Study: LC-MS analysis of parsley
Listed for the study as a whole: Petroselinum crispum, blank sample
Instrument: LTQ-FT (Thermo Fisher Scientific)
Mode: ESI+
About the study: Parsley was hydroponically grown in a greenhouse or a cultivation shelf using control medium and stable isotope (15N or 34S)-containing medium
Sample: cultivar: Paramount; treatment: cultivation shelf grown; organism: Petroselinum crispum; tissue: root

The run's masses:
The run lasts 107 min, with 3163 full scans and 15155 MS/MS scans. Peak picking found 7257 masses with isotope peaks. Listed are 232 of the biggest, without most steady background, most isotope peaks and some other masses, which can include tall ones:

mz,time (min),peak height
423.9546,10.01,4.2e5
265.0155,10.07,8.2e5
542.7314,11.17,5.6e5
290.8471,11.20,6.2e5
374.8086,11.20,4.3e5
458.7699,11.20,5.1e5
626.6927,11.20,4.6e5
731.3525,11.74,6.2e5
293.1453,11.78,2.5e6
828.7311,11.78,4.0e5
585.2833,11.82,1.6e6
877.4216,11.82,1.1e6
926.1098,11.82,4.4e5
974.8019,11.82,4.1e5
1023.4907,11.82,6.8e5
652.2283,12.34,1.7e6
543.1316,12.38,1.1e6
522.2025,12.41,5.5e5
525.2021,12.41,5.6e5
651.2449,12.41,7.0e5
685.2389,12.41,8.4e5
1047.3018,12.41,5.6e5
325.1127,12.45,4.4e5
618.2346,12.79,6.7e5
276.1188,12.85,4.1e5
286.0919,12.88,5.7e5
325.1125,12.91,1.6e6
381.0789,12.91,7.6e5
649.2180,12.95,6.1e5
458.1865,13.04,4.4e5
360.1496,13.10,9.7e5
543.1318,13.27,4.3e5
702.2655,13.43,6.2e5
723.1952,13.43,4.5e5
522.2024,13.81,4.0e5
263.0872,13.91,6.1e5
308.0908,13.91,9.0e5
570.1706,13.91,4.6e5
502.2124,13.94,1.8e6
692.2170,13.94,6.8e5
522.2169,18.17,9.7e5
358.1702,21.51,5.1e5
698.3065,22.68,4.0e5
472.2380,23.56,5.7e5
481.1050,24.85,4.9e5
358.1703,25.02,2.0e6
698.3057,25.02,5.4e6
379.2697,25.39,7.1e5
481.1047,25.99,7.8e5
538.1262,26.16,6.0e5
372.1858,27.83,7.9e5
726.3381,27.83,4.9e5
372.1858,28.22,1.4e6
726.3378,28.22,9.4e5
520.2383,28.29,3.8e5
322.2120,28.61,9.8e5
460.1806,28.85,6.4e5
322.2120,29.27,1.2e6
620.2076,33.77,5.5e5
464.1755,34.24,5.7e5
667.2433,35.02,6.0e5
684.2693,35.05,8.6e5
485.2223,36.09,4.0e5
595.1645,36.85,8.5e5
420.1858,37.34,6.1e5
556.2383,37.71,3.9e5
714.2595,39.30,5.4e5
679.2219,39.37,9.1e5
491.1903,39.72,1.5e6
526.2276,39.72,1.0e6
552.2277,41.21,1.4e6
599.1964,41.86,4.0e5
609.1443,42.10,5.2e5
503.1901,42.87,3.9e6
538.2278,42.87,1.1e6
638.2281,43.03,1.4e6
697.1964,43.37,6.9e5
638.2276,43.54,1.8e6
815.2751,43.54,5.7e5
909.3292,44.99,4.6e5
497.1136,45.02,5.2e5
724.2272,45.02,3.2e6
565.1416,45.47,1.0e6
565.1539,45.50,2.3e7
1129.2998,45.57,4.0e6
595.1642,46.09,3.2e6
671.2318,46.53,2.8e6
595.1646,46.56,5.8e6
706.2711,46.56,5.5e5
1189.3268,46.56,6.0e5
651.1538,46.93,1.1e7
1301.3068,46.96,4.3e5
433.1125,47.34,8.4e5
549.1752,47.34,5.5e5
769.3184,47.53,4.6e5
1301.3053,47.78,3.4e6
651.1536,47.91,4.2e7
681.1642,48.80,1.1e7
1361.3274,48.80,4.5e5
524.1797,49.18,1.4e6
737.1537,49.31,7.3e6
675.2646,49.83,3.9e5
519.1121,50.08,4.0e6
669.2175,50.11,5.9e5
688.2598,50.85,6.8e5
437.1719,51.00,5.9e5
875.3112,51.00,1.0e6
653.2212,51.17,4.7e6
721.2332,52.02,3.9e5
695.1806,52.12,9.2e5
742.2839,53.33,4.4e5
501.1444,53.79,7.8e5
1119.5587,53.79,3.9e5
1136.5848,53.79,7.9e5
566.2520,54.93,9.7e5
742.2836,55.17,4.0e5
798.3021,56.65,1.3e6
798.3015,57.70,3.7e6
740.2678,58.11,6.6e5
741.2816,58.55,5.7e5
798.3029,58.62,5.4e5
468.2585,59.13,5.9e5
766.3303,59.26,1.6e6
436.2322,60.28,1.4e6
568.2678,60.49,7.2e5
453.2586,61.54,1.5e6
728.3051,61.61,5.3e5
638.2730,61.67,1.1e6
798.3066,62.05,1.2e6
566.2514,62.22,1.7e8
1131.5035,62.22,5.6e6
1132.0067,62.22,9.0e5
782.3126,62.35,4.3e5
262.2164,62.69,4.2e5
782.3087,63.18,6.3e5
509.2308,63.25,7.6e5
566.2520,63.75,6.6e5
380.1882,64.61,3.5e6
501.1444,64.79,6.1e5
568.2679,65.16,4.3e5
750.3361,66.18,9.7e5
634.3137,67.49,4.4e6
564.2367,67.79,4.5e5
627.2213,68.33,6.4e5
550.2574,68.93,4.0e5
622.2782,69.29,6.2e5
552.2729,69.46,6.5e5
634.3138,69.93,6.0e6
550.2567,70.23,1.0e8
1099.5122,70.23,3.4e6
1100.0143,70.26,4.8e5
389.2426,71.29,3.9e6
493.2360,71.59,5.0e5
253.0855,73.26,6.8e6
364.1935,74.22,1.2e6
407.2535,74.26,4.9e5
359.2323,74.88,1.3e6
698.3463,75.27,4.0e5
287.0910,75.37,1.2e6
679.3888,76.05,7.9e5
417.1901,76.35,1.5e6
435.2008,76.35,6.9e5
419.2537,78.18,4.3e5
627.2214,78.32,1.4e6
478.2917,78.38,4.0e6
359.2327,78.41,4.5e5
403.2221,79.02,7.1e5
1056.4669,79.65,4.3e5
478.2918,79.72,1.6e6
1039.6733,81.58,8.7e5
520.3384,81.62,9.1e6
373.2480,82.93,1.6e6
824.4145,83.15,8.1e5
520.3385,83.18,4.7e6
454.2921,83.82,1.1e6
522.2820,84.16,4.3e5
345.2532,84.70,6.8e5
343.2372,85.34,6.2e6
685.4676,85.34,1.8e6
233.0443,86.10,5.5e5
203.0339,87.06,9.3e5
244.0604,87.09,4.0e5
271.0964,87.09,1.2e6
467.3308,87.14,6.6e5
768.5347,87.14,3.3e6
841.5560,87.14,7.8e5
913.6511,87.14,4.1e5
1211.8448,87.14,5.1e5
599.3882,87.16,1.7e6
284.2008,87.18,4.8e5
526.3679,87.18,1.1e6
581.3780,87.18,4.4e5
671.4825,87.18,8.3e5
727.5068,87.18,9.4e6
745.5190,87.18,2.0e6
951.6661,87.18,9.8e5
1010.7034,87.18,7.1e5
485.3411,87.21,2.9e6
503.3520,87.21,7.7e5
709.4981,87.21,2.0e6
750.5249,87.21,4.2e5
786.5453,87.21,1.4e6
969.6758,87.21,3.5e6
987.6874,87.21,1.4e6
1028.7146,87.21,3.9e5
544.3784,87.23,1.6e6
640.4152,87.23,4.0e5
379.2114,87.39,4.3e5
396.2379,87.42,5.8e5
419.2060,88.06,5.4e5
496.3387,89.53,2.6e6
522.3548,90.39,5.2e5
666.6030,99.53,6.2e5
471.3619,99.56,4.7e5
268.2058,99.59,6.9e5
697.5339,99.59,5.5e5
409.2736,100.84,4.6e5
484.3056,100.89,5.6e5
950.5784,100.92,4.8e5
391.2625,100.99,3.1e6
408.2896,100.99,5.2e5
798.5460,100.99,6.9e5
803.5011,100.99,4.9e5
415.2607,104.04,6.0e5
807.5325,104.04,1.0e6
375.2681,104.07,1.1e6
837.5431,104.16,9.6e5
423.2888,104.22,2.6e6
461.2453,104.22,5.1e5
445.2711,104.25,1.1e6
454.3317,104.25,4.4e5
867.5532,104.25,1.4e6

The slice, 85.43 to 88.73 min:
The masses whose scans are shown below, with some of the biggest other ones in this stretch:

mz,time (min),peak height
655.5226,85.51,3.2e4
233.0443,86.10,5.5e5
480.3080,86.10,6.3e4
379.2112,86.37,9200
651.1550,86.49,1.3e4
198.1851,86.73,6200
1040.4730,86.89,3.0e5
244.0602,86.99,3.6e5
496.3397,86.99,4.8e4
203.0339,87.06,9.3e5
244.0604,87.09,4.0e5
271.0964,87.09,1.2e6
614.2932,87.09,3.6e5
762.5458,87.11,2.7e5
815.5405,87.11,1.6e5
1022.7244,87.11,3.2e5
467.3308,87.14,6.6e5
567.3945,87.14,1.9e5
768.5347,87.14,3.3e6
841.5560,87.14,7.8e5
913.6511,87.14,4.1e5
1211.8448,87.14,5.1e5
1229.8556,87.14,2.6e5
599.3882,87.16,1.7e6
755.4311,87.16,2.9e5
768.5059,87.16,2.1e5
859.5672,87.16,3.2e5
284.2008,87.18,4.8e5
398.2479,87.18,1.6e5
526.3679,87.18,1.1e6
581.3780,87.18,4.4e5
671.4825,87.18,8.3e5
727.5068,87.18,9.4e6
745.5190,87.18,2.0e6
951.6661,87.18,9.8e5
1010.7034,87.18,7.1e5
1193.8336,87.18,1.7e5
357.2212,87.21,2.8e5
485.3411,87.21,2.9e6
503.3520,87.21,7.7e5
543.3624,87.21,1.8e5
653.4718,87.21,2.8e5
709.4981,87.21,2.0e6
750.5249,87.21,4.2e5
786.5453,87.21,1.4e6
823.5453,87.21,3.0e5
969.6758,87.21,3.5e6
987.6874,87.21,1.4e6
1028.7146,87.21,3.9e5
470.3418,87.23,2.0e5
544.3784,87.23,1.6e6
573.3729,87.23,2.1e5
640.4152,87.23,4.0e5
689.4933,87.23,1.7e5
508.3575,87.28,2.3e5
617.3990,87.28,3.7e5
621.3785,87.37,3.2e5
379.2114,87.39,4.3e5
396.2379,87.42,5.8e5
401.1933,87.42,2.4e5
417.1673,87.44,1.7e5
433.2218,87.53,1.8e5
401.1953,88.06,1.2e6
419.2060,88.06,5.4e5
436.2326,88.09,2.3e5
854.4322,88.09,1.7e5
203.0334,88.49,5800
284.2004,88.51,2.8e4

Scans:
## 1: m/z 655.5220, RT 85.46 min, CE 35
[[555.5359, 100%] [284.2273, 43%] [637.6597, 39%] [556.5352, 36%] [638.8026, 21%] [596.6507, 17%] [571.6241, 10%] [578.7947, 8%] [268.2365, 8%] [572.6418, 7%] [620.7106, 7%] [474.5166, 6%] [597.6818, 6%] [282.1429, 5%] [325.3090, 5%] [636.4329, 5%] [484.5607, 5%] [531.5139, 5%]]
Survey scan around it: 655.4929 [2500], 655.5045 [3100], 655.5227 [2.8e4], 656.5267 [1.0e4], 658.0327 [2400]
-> Reads as inorganic or metal-containing ion. Confidence 0.65.

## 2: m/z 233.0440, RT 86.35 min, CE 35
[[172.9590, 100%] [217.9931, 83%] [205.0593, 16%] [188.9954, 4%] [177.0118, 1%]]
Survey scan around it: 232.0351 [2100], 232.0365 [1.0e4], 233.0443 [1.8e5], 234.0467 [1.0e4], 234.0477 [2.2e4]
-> Reads as inorganic or metal-containing ion. Confidence 0.80.

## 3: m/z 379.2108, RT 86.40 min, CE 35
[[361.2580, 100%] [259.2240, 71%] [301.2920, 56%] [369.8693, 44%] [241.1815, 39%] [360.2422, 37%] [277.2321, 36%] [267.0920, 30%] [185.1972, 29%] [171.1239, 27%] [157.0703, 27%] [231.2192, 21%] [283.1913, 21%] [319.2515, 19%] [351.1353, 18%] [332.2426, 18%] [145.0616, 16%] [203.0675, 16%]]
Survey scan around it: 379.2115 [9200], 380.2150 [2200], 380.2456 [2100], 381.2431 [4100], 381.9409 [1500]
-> Fragments with one fitting formula: 171.1239 C7H15N4O+. No formula scored well. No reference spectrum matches.

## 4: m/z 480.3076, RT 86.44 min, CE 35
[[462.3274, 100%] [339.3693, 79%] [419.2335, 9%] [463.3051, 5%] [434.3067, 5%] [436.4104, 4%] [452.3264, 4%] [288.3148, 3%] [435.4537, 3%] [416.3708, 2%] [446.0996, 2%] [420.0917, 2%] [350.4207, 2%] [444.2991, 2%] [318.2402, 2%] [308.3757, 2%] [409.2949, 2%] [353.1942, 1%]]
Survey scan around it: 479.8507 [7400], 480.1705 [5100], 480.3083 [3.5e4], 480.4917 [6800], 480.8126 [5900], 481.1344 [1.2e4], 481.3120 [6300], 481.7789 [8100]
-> The ion is C23H47NO7P+. A better scan would help confirm this. Some main peaks are unassigned, so the spectrum may be mixed.

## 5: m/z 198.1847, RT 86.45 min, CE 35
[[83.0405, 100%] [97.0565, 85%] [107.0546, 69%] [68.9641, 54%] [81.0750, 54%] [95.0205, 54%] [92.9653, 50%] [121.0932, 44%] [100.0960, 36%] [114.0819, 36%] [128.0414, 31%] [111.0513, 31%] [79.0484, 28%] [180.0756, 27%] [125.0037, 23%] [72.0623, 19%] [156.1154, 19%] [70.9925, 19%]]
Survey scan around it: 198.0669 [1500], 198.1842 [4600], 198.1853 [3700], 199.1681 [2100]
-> Tentative composition C12H24NO+. A better scan would help confirm this. Some main peaks are unassigned, so the spectrum may be mixed. The spectrum may be mixed.

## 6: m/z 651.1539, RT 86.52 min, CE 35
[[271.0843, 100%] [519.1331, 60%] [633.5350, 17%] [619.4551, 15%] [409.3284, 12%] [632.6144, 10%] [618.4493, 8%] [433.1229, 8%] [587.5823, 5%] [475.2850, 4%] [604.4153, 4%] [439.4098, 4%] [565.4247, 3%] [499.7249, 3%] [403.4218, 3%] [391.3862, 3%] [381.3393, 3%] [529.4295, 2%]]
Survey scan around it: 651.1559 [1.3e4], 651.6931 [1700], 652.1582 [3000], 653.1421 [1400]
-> Tentative formulas, best first: C23H32N4O16P+ 0.13. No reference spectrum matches.

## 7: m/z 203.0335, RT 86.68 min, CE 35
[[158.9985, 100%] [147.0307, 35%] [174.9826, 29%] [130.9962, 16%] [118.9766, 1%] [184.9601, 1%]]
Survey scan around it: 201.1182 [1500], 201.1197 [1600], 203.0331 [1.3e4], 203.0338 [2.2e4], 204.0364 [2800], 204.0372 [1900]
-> The ion is C11H7O4+. A better scan would help confirm this. Some main peaks are unassigned, so the spectrum may be mixed.

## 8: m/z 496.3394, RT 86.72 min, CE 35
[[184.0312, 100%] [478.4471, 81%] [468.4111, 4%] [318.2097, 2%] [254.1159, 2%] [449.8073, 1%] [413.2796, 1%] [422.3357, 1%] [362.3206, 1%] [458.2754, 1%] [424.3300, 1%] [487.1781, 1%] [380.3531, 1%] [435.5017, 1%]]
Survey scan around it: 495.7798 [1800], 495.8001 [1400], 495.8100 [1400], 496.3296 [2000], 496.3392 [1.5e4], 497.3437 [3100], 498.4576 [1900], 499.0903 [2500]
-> Tentative composition C24H51NO7P+. A better scan would help confirm this.

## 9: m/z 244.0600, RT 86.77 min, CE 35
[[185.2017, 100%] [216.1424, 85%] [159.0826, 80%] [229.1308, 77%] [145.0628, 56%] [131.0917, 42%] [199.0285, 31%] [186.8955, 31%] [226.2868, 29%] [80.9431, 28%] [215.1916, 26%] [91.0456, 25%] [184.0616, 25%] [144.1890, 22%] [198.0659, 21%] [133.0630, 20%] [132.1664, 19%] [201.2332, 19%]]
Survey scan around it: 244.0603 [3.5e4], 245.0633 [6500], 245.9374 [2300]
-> Tentative composition C13H10NO4+. This ion alone may not settle the call. Some main peaks are unassigned, so the spectrum may be mixed.

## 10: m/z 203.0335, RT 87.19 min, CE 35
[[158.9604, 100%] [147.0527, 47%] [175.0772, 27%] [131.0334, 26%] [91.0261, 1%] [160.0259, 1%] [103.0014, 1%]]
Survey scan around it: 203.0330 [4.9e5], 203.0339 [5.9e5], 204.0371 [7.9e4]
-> Tentative composition C11H7O4+. A better scan would help confirm this. Some main peaks are unassigned, so the spectrum may be mixed.

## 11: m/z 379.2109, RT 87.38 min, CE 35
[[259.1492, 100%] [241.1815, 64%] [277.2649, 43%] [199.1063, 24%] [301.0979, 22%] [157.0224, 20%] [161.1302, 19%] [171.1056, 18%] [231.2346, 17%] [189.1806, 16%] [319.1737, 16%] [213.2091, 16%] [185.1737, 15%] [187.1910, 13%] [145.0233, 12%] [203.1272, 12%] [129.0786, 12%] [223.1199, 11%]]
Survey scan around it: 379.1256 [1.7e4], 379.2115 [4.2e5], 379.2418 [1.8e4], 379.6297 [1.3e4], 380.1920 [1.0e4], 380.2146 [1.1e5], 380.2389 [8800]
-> Tentative composition C21H31O6+. A better scan would help confirm this. Some main peaks are unassigned, so the spectrum may be mixed.

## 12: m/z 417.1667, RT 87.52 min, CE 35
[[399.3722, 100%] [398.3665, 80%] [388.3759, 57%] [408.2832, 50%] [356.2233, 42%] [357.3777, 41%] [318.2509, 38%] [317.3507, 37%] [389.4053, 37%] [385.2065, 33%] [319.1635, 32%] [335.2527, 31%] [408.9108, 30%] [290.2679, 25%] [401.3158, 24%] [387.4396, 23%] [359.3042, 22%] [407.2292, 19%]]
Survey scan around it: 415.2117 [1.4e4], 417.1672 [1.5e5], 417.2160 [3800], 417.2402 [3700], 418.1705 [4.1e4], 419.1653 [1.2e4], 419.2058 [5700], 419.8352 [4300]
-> Appears at about the same time as scan 11, and the two masses fit one molecule, C21H30O6, as [M+H]+ there and [M+K]+ here. That would make the ion C21H30KO6+.

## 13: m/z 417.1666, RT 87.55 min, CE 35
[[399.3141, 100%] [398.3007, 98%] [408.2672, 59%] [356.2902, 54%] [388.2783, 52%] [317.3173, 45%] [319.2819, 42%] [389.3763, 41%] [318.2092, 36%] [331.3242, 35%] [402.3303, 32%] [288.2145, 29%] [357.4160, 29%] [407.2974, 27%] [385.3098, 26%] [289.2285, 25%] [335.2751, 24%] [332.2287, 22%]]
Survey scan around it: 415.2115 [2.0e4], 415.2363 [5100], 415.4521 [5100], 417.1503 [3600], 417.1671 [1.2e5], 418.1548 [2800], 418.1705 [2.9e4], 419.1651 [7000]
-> Appears at about the same time as scan 11, and together they fit one molecule, C21H30O6, as [M+H]+ there and [M+K]+ here. The ion is then C21H30KO6+.

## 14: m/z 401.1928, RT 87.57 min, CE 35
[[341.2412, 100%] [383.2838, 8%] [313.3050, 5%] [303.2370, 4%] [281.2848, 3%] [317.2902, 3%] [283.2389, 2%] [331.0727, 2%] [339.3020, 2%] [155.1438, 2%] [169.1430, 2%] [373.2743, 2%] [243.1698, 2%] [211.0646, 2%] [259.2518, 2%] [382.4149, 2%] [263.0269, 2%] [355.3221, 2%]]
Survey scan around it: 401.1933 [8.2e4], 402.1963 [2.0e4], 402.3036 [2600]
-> Tentative composition C21H30NaO6+. This ion alone may not settle the call. Some main peaks are unassigned, so the spectrum may be mixed.

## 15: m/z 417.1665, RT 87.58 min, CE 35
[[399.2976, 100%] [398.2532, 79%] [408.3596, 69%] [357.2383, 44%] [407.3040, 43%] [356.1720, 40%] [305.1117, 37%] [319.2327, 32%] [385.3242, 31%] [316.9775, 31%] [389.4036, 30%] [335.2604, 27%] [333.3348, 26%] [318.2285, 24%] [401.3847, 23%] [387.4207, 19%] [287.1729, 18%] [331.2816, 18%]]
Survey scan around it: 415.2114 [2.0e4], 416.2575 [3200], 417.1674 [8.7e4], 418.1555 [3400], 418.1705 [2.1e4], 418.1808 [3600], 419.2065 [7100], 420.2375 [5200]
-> Comes out with scan 11, and the two masses fit one molecule, C21H30O6, as [M+H]+ there and [M+K]+ here. The ion is then C21H30KO6+.

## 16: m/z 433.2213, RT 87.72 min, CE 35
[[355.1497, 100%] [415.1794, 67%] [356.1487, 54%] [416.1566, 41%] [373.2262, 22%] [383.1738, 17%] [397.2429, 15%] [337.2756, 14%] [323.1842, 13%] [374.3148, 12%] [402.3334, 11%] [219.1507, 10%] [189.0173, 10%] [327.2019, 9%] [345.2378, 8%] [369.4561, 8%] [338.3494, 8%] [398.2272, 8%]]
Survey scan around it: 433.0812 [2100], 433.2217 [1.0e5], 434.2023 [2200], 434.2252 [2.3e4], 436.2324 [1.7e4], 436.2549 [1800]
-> Tentative composition C24H33O7+. Some main peaks are unassigned, so the spectrum may be mixed.

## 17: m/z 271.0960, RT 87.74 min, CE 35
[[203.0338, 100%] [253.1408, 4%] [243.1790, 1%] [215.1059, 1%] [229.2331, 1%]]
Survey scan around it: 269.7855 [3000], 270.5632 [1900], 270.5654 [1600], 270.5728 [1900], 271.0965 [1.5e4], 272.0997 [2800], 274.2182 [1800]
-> The ion is C16H15O4+. Confidence 0.99.
Ranked candidates for C16H14O4 [M+H]+: Imperatorin, CC(C)=CCOc1c2occc2cc2ccc(=O)oc12 (10%) | isoimperatorin, CC(C)=CCOc1c2ccoc2cc2oc(=O)ccc12 (10%) | not listed (80%)
Assigned peaks: 203.0338 = C11H7O4+ loss of C5H8

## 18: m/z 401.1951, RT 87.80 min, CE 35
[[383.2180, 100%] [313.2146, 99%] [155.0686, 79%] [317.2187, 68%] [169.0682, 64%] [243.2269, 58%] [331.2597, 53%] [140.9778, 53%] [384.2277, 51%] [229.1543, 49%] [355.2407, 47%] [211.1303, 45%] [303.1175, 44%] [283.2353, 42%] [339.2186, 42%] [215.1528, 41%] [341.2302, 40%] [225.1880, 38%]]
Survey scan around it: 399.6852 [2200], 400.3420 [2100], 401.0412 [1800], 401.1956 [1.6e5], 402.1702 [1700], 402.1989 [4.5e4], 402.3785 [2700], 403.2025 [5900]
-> No formula scored well. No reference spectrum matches.

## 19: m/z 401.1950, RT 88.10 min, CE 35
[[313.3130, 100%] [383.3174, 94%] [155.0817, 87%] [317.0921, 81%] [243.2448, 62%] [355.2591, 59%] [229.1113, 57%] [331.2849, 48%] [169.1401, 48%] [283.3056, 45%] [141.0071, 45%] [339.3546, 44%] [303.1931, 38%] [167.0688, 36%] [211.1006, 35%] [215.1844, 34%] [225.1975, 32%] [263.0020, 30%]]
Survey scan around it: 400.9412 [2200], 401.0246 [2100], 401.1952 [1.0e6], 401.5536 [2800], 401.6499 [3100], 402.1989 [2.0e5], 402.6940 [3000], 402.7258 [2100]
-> Fragments with one fitting formula: 155.0817 C7H11N2O2+. No formula scored well. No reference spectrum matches.

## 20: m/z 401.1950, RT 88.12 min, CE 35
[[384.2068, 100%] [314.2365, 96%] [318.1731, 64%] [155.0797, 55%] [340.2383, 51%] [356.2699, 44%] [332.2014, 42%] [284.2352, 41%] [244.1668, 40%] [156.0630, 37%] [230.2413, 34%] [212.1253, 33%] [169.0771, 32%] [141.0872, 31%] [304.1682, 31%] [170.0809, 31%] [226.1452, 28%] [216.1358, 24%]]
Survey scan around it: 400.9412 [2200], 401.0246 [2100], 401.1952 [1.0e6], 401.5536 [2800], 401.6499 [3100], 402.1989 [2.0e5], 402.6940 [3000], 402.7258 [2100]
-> No formula scored well. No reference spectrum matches.

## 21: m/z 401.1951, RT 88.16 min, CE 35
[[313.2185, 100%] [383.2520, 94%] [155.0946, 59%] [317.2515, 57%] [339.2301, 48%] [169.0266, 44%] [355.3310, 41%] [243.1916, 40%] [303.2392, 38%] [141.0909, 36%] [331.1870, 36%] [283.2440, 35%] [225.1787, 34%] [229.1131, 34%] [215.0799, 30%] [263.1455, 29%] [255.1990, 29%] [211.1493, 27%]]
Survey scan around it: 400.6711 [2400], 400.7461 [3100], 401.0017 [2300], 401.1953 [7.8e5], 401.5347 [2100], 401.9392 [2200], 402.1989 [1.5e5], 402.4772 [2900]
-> Fragments with one fitting formula: 141.0909 C8H13O2+. No formula scored well. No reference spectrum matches.

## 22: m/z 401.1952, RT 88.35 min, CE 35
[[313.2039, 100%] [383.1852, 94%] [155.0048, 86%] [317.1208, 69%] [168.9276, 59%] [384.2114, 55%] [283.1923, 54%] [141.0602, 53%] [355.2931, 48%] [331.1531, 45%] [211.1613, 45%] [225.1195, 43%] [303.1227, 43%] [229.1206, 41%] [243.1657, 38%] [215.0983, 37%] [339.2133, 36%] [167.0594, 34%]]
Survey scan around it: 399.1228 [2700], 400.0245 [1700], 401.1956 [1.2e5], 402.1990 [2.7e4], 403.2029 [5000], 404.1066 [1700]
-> Neutral losses: H2O to 383.1852. No formula scored well. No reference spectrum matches.

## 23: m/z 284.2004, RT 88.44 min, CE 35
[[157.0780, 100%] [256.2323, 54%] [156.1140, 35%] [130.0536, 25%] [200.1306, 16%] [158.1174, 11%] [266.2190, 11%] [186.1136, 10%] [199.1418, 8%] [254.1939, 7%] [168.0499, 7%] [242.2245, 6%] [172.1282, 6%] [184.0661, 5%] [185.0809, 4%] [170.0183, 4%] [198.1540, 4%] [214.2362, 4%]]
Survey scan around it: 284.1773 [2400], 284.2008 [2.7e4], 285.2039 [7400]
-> Tentative composition C19H26NO+. A better scan would help confirm this. Some main peaks are unassigned, so the spectrum may be mixed.

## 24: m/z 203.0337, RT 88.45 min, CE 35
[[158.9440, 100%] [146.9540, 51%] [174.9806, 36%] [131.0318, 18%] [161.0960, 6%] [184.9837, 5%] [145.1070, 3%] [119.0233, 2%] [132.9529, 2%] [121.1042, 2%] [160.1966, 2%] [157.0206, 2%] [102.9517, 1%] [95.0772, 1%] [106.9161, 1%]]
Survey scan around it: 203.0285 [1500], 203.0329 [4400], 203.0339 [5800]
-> Reads as inorganic or metal-containing ion. Confidence 0.80. The spectrum may be mixed.

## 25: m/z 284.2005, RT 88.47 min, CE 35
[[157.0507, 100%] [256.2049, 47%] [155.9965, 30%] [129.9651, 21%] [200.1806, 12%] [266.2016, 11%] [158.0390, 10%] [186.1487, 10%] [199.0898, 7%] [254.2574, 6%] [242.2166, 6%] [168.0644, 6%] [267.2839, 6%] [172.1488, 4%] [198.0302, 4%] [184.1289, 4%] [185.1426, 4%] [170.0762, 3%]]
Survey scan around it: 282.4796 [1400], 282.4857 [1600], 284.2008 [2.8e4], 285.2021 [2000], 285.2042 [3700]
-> Tentative composition C19H26NO+. A better scan would help confirm this.

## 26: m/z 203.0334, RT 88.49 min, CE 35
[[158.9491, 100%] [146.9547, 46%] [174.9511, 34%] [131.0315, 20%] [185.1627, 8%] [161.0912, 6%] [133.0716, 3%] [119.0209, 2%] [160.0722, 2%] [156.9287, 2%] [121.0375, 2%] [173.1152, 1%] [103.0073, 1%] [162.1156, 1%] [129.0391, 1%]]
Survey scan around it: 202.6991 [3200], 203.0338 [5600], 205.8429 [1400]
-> Reads as inorganic or metal-containing ion. Confidence 0.80.

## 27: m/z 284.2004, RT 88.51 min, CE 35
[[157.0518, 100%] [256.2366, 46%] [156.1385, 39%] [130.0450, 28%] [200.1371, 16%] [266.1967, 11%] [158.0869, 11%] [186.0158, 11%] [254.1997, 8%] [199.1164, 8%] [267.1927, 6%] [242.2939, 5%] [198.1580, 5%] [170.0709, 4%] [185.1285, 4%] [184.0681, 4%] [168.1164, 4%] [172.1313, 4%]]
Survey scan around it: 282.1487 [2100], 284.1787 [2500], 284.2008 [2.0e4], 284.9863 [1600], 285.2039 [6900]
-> Tentative composition C19H26NO+. A better scan would help confirm this. Confidence 0.83.
Assigned peaks: 156.1385 = C9H18NO+ loss of C10H8 | 157.0518 = C10H7NO+•

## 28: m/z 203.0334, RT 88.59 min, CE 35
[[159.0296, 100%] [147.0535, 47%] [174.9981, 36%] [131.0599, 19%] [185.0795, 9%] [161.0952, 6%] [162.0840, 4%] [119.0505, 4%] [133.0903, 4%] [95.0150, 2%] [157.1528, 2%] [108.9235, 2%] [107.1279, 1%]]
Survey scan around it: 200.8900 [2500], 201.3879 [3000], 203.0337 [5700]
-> Reads as inorganic or metal-containing ion. A better scan would help confirm this. Confidence 0.78.

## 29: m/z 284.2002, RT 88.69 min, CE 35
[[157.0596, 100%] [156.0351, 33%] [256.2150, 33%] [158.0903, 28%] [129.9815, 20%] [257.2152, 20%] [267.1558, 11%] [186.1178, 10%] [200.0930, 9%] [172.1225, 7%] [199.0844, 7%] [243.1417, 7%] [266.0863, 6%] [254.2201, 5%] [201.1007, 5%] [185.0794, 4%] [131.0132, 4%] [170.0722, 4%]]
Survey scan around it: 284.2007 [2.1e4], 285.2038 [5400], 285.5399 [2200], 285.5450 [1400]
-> Tentative composition C19H26NO+. A better scan would help confirm this. Some main peaks are unassigned, so the spectrum may be mixed.

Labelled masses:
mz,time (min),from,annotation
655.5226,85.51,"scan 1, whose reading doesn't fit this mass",unlabelled
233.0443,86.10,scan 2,probably an inorganic or metal-containing ion
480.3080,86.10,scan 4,probably C23H47NO7P+ (the spectrum may be mixed)
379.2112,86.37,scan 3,unlabelled
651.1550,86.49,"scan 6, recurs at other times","unlabelled (perhaps background, or a peak's tail)"
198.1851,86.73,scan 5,tentatively C12H24NO+ (the spectrum may be mixed)
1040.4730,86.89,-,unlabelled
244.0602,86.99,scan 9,tentatively C13H10NO4+ (the spectrum may be mixed)
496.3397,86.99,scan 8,tentatively C24H51NO7P+
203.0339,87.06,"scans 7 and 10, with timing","C11H7O4+, probably an in-source fragment of the molecule that gives 271.0964 (C16H15O4+)"
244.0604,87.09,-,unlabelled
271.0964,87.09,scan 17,C16H15O4+
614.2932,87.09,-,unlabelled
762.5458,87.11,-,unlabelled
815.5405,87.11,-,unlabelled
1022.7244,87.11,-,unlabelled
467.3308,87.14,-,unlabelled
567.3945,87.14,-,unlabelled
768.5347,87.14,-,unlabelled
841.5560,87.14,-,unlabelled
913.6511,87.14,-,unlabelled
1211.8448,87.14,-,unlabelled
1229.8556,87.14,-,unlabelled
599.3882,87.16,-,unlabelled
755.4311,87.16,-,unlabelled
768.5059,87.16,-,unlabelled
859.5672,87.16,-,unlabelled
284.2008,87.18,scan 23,tentatively C19H26NO+ (the spectrum may be mixed)
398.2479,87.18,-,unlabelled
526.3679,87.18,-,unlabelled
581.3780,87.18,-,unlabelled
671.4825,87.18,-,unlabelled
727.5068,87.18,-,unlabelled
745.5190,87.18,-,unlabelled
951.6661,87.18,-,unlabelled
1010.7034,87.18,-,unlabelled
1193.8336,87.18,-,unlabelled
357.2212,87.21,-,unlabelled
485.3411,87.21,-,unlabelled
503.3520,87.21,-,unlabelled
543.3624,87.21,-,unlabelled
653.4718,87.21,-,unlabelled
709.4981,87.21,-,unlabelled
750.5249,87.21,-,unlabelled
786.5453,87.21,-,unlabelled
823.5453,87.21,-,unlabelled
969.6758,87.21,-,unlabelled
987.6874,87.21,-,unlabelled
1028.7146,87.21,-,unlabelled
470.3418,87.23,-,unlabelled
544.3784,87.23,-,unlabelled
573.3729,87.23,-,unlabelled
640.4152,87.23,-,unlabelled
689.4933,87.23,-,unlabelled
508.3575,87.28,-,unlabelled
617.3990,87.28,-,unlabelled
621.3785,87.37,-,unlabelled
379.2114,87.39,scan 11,"tentatively C21H31O6+ (the spectrum may be mixed), which with 401.1933, 396.2379 and 417.1673 fits [M+H]+ of C21H30O6"
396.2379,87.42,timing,probably [M+NH4]+ of the molecule that gives 379.2114 (tentatively C21H30O6)
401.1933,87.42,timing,probably [M+Na]+ of the molecule that gives 379.2114 (tentatively C21H30O6)
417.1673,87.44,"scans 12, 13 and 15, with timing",probably [M+K]+ of the molecule that gives 379.2114 (tentatively C21H30O6)
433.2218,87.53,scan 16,tentatively C24H33O7+ (the spectrum may be mixed)
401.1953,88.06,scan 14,tentatively C21H30NaO6+ (the spectrum may be mixed)
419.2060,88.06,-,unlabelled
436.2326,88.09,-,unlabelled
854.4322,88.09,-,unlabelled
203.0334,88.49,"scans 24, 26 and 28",probably an inorganic or metal-containing ion
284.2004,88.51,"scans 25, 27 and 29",tentatively C19H26NO+

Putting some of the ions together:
- At 87.39 min, 4 masses probably come from one molecule, C21H30O6: 379.2114 [M+H]+, 401.1933 [M+Na]+, 396.2379 [M+NH4]+ and 417.1673 [M+K]+.